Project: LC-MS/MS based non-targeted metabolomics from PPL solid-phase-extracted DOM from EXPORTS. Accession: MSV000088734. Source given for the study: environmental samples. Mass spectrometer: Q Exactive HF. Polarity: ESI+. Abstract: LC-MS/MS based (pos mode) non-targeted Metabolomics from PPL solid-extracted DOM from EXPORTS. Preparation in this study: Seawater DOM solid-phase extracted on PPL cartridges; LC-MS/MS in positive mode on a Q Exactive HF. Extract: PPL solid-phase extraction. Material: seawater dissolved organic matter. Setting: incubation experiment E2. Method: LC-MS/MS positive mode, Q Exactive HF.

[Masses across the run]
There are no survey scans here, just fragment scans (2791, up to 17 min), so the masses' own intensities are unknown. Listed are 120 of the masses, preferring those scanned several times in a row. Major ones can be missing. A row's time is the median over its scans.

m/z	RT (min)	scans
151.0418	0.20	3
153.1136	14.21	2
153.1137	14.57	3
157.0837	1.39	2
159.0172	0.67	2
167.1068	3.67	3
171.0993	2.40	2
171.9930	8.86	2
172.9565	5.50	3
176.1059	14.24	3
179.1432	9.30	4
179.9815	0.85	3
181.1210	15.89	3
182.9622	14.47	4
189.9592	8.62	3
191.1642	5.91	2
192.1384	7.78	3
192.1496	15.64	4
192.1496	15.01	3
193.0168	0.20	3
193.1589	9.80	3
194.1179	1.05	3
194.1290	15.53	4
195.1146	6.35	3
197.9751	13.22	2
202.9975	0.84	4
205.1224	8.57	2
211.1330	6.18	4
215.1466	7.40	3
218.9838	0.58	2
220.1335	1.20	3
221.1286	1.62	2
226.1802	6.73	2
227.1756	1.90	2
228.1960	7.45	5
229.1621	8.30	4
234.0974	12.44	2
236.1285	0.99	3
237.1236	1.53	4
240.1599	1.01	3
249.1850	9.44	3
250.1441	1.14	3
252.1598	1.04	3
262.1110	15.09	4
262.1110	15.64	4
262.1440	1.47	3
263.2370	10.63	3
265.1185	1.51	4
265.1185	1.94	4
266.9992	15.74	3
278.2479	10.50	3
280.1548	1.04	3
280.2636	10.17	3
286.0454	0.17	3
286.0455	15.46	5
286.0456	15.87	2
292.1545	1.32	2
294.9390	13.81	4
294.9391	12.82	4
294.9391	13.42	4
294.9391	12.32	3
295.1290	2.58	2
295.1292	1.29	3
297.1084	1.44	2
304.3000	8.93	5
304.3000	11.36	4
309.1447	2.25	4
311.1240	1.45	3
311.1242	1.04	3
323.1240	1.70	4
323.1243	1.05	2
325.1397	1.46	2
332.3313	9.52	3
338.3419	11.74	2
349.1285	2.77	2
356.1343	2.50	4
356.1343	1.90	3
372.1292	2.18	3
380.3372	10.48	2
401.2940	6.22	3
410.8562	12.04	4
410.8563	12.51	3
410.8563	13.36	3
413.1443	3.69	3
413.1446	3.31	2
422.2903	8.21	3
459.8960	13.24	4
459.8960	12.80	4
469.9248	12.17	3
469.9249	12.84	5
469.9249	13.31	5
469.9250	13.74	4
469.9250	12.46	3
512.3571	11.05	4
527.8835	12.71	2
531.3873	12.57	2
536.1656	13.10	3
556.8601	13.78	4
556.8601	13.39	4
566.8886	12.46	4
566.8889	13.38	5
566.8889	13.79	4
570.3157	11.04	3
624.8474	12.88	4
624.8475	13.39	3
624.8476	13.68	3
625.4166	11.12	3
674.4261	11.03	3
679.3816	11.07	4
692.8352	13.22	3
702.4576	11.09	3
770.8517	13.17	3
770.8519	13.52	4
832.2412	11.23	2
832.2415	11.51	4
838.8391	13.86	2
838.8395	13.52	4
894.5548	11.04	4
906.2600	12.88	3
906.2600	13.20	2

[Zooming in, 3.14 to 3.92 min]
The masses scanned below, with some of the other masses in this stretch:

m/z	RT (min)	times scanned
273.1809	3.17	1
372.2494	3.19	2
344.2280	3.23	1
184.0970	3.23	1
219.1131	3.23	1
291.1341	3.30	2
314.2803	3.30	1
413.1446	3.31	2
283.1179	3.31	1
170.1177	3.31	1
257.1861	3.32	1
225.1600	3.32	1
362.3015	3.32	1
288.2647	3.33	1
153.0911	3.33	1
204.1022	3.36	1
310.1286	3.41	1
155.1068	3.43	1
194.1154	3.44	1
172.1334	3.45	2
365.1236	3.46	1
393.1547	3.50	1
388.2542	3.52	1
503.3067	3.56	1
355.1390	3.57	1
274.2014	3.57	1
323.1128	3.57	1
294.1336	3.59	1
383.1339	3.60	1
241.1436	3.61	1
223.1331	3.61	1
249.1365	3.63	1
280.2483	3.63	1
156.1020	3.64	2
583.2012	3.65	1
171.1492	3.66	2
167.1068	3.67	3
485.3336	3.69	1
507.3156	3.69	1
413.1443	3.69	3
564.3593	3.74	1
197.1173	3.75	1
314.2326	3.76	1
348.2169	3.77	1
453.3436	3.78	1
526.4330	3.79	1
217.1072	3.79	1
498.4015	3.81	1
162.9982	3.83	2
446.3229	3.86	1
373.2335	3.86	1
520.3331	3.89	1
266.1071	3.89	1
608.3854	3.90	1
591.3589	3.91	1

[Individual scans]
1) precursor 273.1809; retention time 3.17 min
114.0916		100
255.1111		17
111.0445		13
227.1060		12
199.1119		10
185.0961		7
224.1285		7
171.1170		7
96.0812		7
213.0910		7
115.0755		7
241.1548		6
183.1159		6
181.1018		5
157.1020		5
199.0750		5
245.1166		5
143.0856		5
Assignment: Ion C13H25N2O4+, likely [M+H]+ of C13H24N2O4; structure open. Confidence 0.90. Class: Fatty Acyls.
Peak formulas, by exact mass: 96.0812 C6H10N+; 111.0445 C6H7O2+; 114.0916 C6H12NO+; 115.0755 C6H11O2+; 143.0856 C11H11+; 157.1020 C12H13+; 224.1285 C12H18NO3+; 241.1548 C12H21N2O3+ loss of CH4O

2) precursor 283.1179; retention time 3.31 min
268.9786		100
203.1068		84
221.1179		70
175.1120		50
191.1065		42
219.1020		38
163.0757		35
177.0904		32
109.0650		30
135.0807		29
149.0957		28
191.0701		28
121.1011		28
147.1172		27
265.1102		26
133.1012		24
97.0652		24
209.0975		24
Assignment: Ion C14H19O6+, likely [M+H]+ of C14H18O6; structure open. Confidence 0.95.
Peak formulas, by exact mass: 97.0652 C6H9O+; 109.0650 C7H9O+; 121.1011 C9H13+; 133.1012 C10H13+; 135.0807 C9H11O+; 147.1172 C11H15+; 149.0957 C10H13O+; 163.0757 C10H11O2+; 175.1120 C12H15O+; 191.0701 C11H11O3+ loss of C3H8O3; 191.1065 C12H15O2+ loss of C2H4O4; 203.1068 C13H15O2+ loss of CH4O4; 219.1020 C13H15O3+ loss of CH2O2 + H2O; 221.1179 C13H17O3+ loss of CH2O3

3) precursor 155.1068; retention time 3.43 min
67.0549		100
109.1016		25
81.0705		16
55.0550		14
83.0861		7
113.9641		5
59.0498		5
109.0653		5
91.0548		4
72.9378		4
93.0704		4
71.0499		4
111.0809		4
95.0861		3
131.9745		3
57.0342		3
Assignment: Ion C9H15O2+, likely [M+H]+ of C9H14O2; structure open. Confidence 0.84.
Peak formulas, by exact mass: 55.0550 C4H7+; 59.0498 C3H7O+ loss of C6H8O; 67.0549 C5H7+ loss of C4H8O2; 81.0705 C6H9+ loss of C3H6O2; 83.0861 C6H11+ loss of C3H4O2; 91.0548 C7H7+; 109.0653 C7H9O+ loss of C2H6O; 109.1016 C8H13+ loss of CH2O2

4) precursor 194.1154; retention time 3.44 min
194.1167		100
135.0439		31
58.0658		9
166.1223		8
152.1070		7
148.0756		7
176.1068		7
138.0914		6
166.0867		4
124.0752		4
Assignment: Ion formula probably C9H17NNaO2+. The call may need more than this one scan.

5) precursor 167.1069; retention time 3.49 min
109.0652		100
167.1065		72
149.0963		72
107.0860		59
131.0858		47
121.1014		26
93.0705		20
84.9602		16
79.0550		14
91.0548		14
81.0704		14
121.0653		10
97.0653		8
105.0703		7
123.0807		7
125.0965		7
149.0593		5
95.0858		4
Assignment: Ion formula C10H15O2+; adduct and structure open. Confidence 1.00.
Peak formulas, by exact mass: 79.0550 C6H7+ loss of C4H8O2; 81.0704 C6H9+ loss of C4H6O2; 91.0548 C7H7+ loss of C3H8O2; 93.0705 C7H9+ loss of C3H6O2; 95.0858 C7H11+ loss of C3H4O2; 97.0653 C6H9O+ loss of C4H6O; 105.0703 C8H9+ loss of C2H6O2; 107.0860 C8H11+ loss of C2H4O2; 109.0652 C7H9O+ loss of C3H6O; 121.0653 C8H9O+ loss of C2H6O; 121.1014 C9H13+ loss of CH2O2; 123.0807 C8H11O+ loss of C2H4O; 125.0965 C8H13O+ loss of C2H2O; 131.0858 C10H11+ loss of 2 H2O; 149.0963 C10H13O+ loss of H2O; 167.1065 C10H15O2+ precursor

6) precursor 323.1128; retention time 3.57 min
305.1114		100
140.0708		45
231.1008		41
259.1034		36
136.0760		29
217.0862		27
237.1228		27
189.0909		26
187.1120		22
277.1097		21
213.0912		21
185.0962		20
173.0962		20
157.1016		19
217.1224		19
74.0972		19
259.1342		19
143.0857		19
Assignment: Small ions: 173.0962 C12H13O+, 157.1016 C12H13+, 143.0857 C11H11+, 140.0708 C7H10NO2+, 136.0760 C8H10NO+.

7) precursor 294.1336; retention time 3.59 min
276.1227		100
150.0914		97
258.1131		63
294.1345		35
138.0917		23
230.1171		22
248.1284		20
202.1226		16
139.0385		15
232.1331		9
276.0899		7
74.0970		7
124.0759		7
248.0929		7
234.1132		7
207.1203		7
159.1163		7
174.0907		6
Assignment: Ion C15H20NO5+, likely [M+H]+ of C15H19NO5; structure open. Confidence 0.81.
Peak formulas, by exact mass: 74.0970 C4H12N+; 124.0759 C7H10NO+; 138.0917 C8H12NO+; 139.0385 C7H7O3+; 150.0914 C9H12NO+; 159.1163 C12H15+; 202.1226 C13H16NO+ loss of C2H4O4; 232.1331 C14H18NO2+ loss of CH2O3; 234.1132 C13H16NO3+ loss of C2H4O2; 248.0929 C13H14NO4+ loss of C2H6O; 248.1284 C14H18NO3+ loss of CH2O2; 258.1131 C15H16NO3+ loss of 2 H2O; 294.1345 C15H20NO5+ precursor

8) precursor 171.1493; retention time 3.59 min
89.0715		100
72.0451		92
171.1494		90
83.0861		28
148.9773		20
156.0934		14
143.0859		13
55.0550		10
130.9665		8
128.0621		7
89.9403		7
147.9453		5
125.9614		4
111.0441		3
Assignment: [M+H]+ of C9H18N2O; best candidate, uncertain: 3-Cyclohexyl-1,1-dimethylurea, CN(C)C(=O)NC1CCCCC1. Confidence 0.55.
Chance of each structure for C9H18N2O [M+H]+: 0.55 3-Cyclohexyl-1,1-dimethylurea, CN(C)C(=O)NC1CCCCC1; 0.45 none of these
Peak formulas, by exact mass: 55.0550 C4H7+; 72.0451 C3H6NO+ loss of C6H13N; 83.0861 C6H11+ loss of C3H8N2O; 89.0715 C3H9N2O+ loss of C6H10; 171.1494 C9H19N2O+ precursor

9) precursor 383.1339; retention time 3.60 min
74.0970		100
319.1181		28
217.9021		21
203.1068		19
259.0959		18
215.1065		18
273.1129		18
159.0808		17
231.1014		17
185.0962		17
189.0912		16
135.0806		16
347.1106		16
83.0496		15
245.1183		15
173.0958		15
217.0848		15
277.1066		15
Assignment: Ion C18H23O9+, likely [M+H]+ of C18H22O9; structure open. Confidence 0.89.
Peak formulas, by exact mass: 83.0496 C5H7O+; 135.0806 C9H11O+; 159.0808 C11H11O+; 173.0958 C12H13O+; 185.0962 C13H13O+; 189.0912 C12H13O2+; 203.1068 C13H15O2+; 215.1065 C14H15O2+; 231.1014 C14H15O3+; 245.1183 C15H17O3+; 273.1129 C16H17O4+; 319.1181 C17H19O6+ loss of CH2O2 + H2O

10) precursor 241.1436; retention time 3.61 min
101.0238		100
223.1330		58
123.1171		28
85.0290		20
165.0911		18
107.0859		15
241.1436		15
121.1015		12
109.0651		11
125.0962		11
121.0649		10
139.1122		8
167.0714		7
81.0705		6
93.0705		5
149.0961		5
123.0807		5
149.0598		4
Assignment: Ion C13H21O4+, likely [M+H]+ of C13H20O4; structure open. Confidence 0.95.
Peak formulas, by exact mass: 81.0705 C6H9+; 85.0290 C4H5O2+; 93.0705 C7H9+; 101.0238 C4H5O3+; 107.0859 C8H11+; 109.0651 C7H9O+; 121.0649 C8H9O+; 121.1015 C9H13+; 123.0807 C8H11O+; 123.1171 C9H15+; 125.0962 C8H13O+; 139.1122 C9H15O+; 149.0961 C10H13O+ loss of C3H8O3; 165.0911 C10H13O2+ loss of C3H8O2; 167.0714 C9H11O3+ loss of C4H10O; 223.1330 C13H19O3+ loss of H2O; 241.1436 C13H21O4+ precursor

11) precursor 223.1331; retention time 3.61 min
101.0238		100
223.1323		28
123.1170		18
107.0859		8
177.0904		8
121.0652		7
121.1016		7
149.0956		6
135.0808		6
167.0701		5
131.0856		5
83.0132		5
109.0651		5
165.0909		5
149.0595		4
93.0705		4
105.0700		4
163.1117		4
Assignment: Elutes with scan 10, and the two masses fit one molecule, C13H20O4, as [M+H]+ there and [M+H-H2O]+ here. That would make the ion C13H19O3+.
Peak formulas, by exact mass: 83.0132 C4H3O2+; 93.0705 C7H9+; 101.0238 C4H5O3+; 105.0700 C8H9+; 107.0859 C8H11+; 109.0651 C7H9O+; 121.0652 C8H9O+; 121.1016 C9H13+; 123.1170 C9H15+; 131.0856 C10H11+ loss of C3H8O3; 135.0808 C9H11O+ loss of C4H8O2; 149.0595 C9H9O2+ loss of C4H10O; 163.1117 C11H15O+ loss of C2H4O2; 165.0909 C10H13O2+ loss of C3H6O; 167.0701 C9H11O3+ loss of C4H8; 223.1323 C13H19O3+ precursor

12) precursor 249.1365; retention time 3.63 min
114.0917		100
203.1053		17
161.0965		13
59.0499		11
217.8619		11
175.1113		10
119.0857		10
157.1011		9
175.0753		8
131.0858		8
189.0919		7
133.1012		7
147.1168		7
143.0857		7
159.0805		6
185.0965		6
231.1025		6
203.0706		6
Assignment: Small ions: 147.1168 C11H15+, 143.0857 C11H11+, 133.1012 C10H13+, 131.0858 C10H11+, 119.0857 C9H11+, 114.0917 C6H12NO+.

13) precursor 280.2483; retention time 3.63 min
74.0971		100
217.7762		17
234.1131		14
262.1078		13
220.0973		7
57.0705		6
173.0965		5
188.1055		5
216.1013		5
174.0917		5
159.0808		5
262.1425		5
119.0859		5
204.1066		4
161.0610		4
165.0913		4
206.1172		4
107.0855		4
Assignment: Small ions: 74.0971 C4H12N+, 57.0705 C4H9+.

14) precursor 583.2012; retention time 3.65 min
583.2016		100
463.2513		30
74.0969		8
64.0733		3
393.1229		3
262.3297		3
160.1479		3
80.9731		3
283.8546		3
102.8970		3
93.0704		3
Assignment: Small ions: 93.0704 C7H9+, 74.0969 C4H12N+.

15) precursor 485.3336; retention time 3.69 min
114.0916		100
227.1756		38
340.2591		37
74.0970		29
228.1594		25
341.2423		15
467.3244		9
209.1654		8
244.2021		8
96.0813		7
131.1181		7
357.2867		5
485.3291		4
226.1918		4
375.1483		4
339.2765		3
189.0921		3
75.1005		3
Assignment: Ion C24H45N4O6+, likely [M+H]+ of C24H44N4O6; structure open. Confidence 0.90.
Peak formulas, by exact mass: 74.0970 C4H12N+; 96.0813 C6H10N+; 114.0916 C6H12NO+; 131.1181 C6H15N2O+; 209.1654 C12H21N2O+; 226.1918 C12H24N3O+; 227.1756 C12H23N2O2+; 228.1594 C12H22NO3+; 244.2021 C12H26N3O2+; 357.2867 C18H37N4O3+; 467.3244 C24H43N4O5+ loss of H2O; 485.3291 C24H45N4O6+ precursor

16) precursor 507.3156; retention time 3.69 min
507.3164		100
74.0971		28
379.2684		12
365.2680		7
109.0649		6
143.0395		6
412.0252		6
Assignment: Comes out with scan 15, and together they fit one molecule, C24H44N4O6, as [M+H]+ there and [M+Na]+ here. The ion is then C24H44N4NaO6+.
Peak formulas, by exact mass: 74.0971 C4H12N+; 109.0649 C7H9O+; 379.2684 C18H36N4NaO3+; 507.3164 C24H44N4NaO6+ precursor

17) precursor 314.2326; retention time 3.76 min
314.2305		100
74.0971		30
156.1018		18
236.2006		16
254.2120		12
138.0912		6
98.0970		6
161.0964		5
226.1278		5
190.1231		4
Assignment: Mass differences fit C2H4O2 to 254.2120. Small ions: 98.0970 C6H12N+, 74.0971 C4H12N+.

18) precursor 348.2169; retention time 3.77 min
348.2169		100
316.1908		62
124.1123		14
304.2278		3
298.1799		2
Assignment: Ion C20H30NO4+, likely [M+H]+ of C20H29NO4; structure open. Confidence 0.87.
Peak formulas, by exact mass: 124.1123 C8H14N+; 304.2278 C19H30NO2+ loss of CO2; 316.1908 C19H26NO3+ loss of CH4O; 348.2169 C20H30NO4+ precursor

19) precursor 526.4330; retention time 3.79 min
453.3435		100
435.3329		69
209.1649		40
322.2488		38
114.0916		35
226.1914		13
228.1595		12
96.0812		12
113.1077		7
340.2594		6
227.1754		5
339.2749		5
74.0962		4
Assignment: Small ions: 114.0916 C6H12NO+, 113.1077 C6H13N2+, 96.0812 C6H10N+.

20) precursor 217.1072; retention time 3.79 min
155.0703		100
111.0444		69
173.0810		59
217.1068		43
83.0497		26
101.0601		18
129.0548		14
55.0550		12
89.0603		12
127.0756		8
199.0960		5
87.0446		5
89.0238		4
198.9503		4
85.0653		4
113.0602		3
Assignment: Ion formula C10H17O5+; adduct and structure open. Confidence 0.99.
Peak formulas, by exact mass: 55.0550 C4H7+; 83.0497 C5H7O+; 87.0446 C4H7O2+; 89.0238 C3H5O3+; 89.0603 C4H9O2+; 101.0601 C5H9O2+; 111.0444 C6H7O2+; 127.0756 C7H11O2+ loss of C3H6O3; 129.0548 C6H9O3+ loss of C4H8O2; 155.0703 C8H11O3+ loss of C2H6O2; 173.0810 C8H13O4+ loss of C2H4O; 217.1068 C10H17O5+ precursor

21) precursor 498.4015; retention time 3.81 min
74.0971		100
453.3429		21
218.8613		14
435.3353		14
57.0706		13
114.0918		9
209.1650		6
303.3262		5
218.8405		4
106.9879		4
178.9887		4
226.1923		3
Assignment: Small ions: 114.0918 C6H12NO+, 74.0971 C4H12N+.

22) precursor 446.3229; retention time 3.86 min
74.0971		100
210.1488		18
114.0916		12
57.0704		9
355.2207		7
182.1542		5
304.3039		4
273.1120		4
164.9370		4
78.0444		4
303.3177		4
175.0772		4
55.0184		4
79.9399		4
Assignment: Ion C22H44N3O6+, likely [M+NH4]+ of C22H40N2O6; structure open. A better scan would help confirm this. Confidence 0.88.
Chance of each structure for C22H40N2O6 [M+NH4]+: 0.12 CC(C)(C)OC(=O)CCCCC(=O)NCCCCCC(=O)NCCCCCC(=O)O (in silico); 0.88 none of these
Peak formulas, by exact mass: 57.0704 C4H9+; 74.0971 C4H12N+; 114.0916 C6H12NO+; 182.1542 C11H20NO+; 210.1488 C12H20NO2+

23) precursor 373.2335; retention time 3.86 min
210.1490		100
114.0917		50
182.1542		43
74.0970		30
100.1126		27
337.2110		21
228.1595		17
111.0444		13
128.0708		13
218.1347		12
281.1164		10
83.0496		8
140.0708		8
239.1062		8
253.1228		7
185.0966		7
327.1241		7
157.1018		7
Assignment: Ion C18H33N2O6+, likely [M+H]+ of C18H32N2O6; structure open. Confidence 0.75.
Chance of each structure for C18H32N2O6 [M+H]+: 0.31 O=C(O)CCCCC(=O)NCCCCCCNC(=O)CCCCC(=O)O; 0.69 none of these
Peak formulas, by exact mass: 74.0970 C4H12N+; 83.0496 C5H7O+; 100.1126 C6H14N+; 111.0444 C6H7O2+; 114.0917 C6H12NO+; 128.0708 C6H10NO2+; 140.0708 C7H10NO2+; 157.1018 C12H13+; 182.1542 C11H20NO+; 185.0966 C13H13O+; 210.1490 C12H20NO2+; 228.1595 C12H22NO3+

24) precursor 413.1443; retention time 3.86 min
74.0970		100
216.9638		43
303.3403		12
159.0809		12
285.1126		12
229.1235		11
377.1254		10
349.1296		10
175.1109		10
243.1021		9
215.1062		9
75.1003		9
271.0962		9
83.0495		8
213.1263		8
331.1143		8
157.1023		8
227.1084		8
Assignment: Ion formula probably C19H25O10+. Some main peaks are unassigned, so the spectrum may be mixed.

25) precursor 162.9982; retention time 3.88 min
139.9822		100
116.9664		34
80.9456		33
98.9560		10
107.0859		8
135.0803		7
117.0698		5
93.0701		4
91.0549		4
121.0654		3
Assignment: Reads as inorganic or metal-containing ion. A better scan would help confirm this. Confidence 0.78.

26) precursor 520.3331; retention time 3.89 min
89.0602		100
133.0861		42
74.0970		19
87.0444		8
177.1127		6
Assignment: undecaethylene glycol, OCCOCCOCCOCCOCCOCCOCCOCCOCCOCCOCCO; C22H46O12, [M+NH4]+. No standard was run. Confidence 0.94.
Chance of each structure for C22H46O12 [M+NH4]+: 0.94 undecaethylene glycol, OCCOCCOCCOCCOCCOCCOCCOCCOCCOCCOCCO; 0.06 none of these
Peak formulas, by exact mass: 87.0444 C4H7O2+; 89.0602 C4H9O2+ (piece *CCOCCO); 133.0861 C6H13O3+ (piece *CCOCCOCCO); 177.1127 C8H17O4+ (piece *CCOCCOCCOCCO)

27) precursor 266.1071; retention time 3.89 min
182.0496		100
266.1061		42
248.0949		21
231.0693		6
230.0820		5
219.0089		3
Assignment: Ion C11H16N5OS+, likely [M+H]+ of C11H15N5OS; structure open. A better scan would help confirm this. Confidence 0.82.
Chance of each structure for C11H15N5OS [M+H]+: 0.42 CSc1nc(NCC=C(C)CO)c2[nH]cnc2n1; 0.58 none of these
Peak formulas, by exact mass: 182.0496 C6H8N5S+ loss of C5H8O; 266.1061 C11H16N5OS+ precursor

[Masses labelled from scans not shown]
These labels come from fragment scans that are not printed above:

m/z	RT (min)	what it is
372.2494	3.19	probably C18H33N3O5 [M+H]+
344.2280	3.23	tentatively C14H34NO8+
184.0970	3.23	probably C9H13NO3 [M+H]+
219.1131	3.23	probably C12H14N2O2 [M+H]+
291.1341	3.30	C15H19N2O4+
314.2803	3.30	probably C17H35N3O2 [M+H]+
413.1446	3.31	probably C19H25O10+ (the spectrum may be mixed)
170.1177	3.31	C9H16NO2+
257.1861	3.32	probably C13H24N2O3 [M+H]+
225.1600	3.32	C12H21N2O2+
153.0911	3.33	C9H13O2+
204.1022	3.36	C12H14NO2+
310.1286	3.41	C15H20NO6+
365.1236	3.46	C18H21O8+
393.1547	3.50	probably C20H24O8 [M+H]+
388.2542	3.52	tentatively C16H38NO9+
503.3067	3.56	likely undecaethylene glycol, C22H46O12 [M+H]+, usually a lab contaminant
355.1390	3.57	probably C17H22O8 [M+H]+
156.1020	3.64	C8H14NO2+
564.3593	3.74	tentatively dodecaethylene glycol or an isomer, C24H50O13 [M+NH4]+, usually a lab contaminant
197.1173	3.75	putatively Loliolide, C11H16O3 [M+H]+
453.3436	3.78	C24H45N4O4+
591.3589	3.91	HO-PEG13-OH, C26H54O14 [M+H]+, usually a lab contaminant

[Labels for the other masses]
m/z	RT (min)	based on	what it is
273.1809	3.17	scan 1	probably C13H24N2O4 [M+H]+
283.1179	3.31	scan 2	probably C14H18O6 [M+H]+
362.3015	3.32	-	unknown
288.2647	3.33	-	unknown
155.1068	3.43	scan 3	probably C9H14O2 [M+H]+
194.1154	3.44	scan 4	tentatively C9H17NNaO2+
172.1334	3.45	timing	probably [M+NH4]+ of the molecule that gives 155.1068 (C9H14O2)
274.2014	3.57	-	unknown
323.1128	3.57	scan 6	unknown
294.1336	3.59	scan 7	probably C15H19NO5 [M+H]+
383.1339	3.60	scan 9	probably C18H22O9 [M+H]+
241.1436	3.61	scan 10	probably C13H20O4 [M+H]+
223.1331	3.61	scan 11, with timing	probably [M+H-H2O]+ of the molecule that gives 241.1436 (C13H20O4)
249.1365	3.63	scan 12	unknown
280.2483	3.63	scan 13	unknown
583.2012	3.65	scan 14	unknown
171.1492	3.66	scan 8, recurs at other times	tentatively 3-Cyclohexyl-1,1-dimethylurea, C9H18N2O [M+H]+ (perhaps background, or a peak's tail)
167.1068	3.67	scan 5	C10H15O2+
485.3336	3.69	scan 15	probably C24H44N4O6 [M+H]+
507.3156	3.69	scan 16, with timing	probably [M+Na]+ of the molecule that gives 485.3336 (C24H44N4O6)
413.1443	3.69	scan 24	tentatively C19H25O10+ (the spectrum may be mixed)
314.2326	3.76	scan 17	unknown
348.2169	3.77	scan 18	probably C20H29NO4 [M+H]+
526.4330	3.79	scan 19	unknown
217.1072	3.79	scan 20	C10H17O5+
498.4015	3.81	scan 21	unknown
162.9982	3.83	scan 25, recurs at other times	probably an inorganic or metal-containing ion (perhaps background, or a peak's tail)
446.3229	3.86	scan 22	probably C22H40N2O6 [M+NH4]+
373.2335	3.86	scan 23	probably C18H32N2O6 [M+H]+
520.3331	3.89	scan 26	undecaethylene glycol, C22H46O12 [M+NH4]+, usually a lab contaminant
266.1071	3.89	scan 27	probably C11H15N5OS [M+H]+
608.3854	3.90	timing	probably [M+NH4]+ of the molecule that gives 591.3589 (HO-PEG13-OH), usually a lab contaminant

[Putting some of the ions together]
- At 3.43 min, 2 masses probably come from one molecule, C9H14O2: 155.1068 [M+H]+ and 172.1334 [M+NH4]+.
- At 3.61 min, 2 masses probably come from one molecule, C13H20O4: 241.1436 [M+H]+ and 223.1331 [M+H-H2O]+.
- At 3.69 min, 2 masses probably come from one molecule, C24H44N4O6: 485.3336 [M+H]+ and 507.3156 [M+Na]+.
- At 3.91 min, 2 masses probably come from one molecule, HO-PEG13-OH (C26H54O14), usually a lab contaminant: 591.3589 [M+H]+ and 608.3854 [M+NH4]+.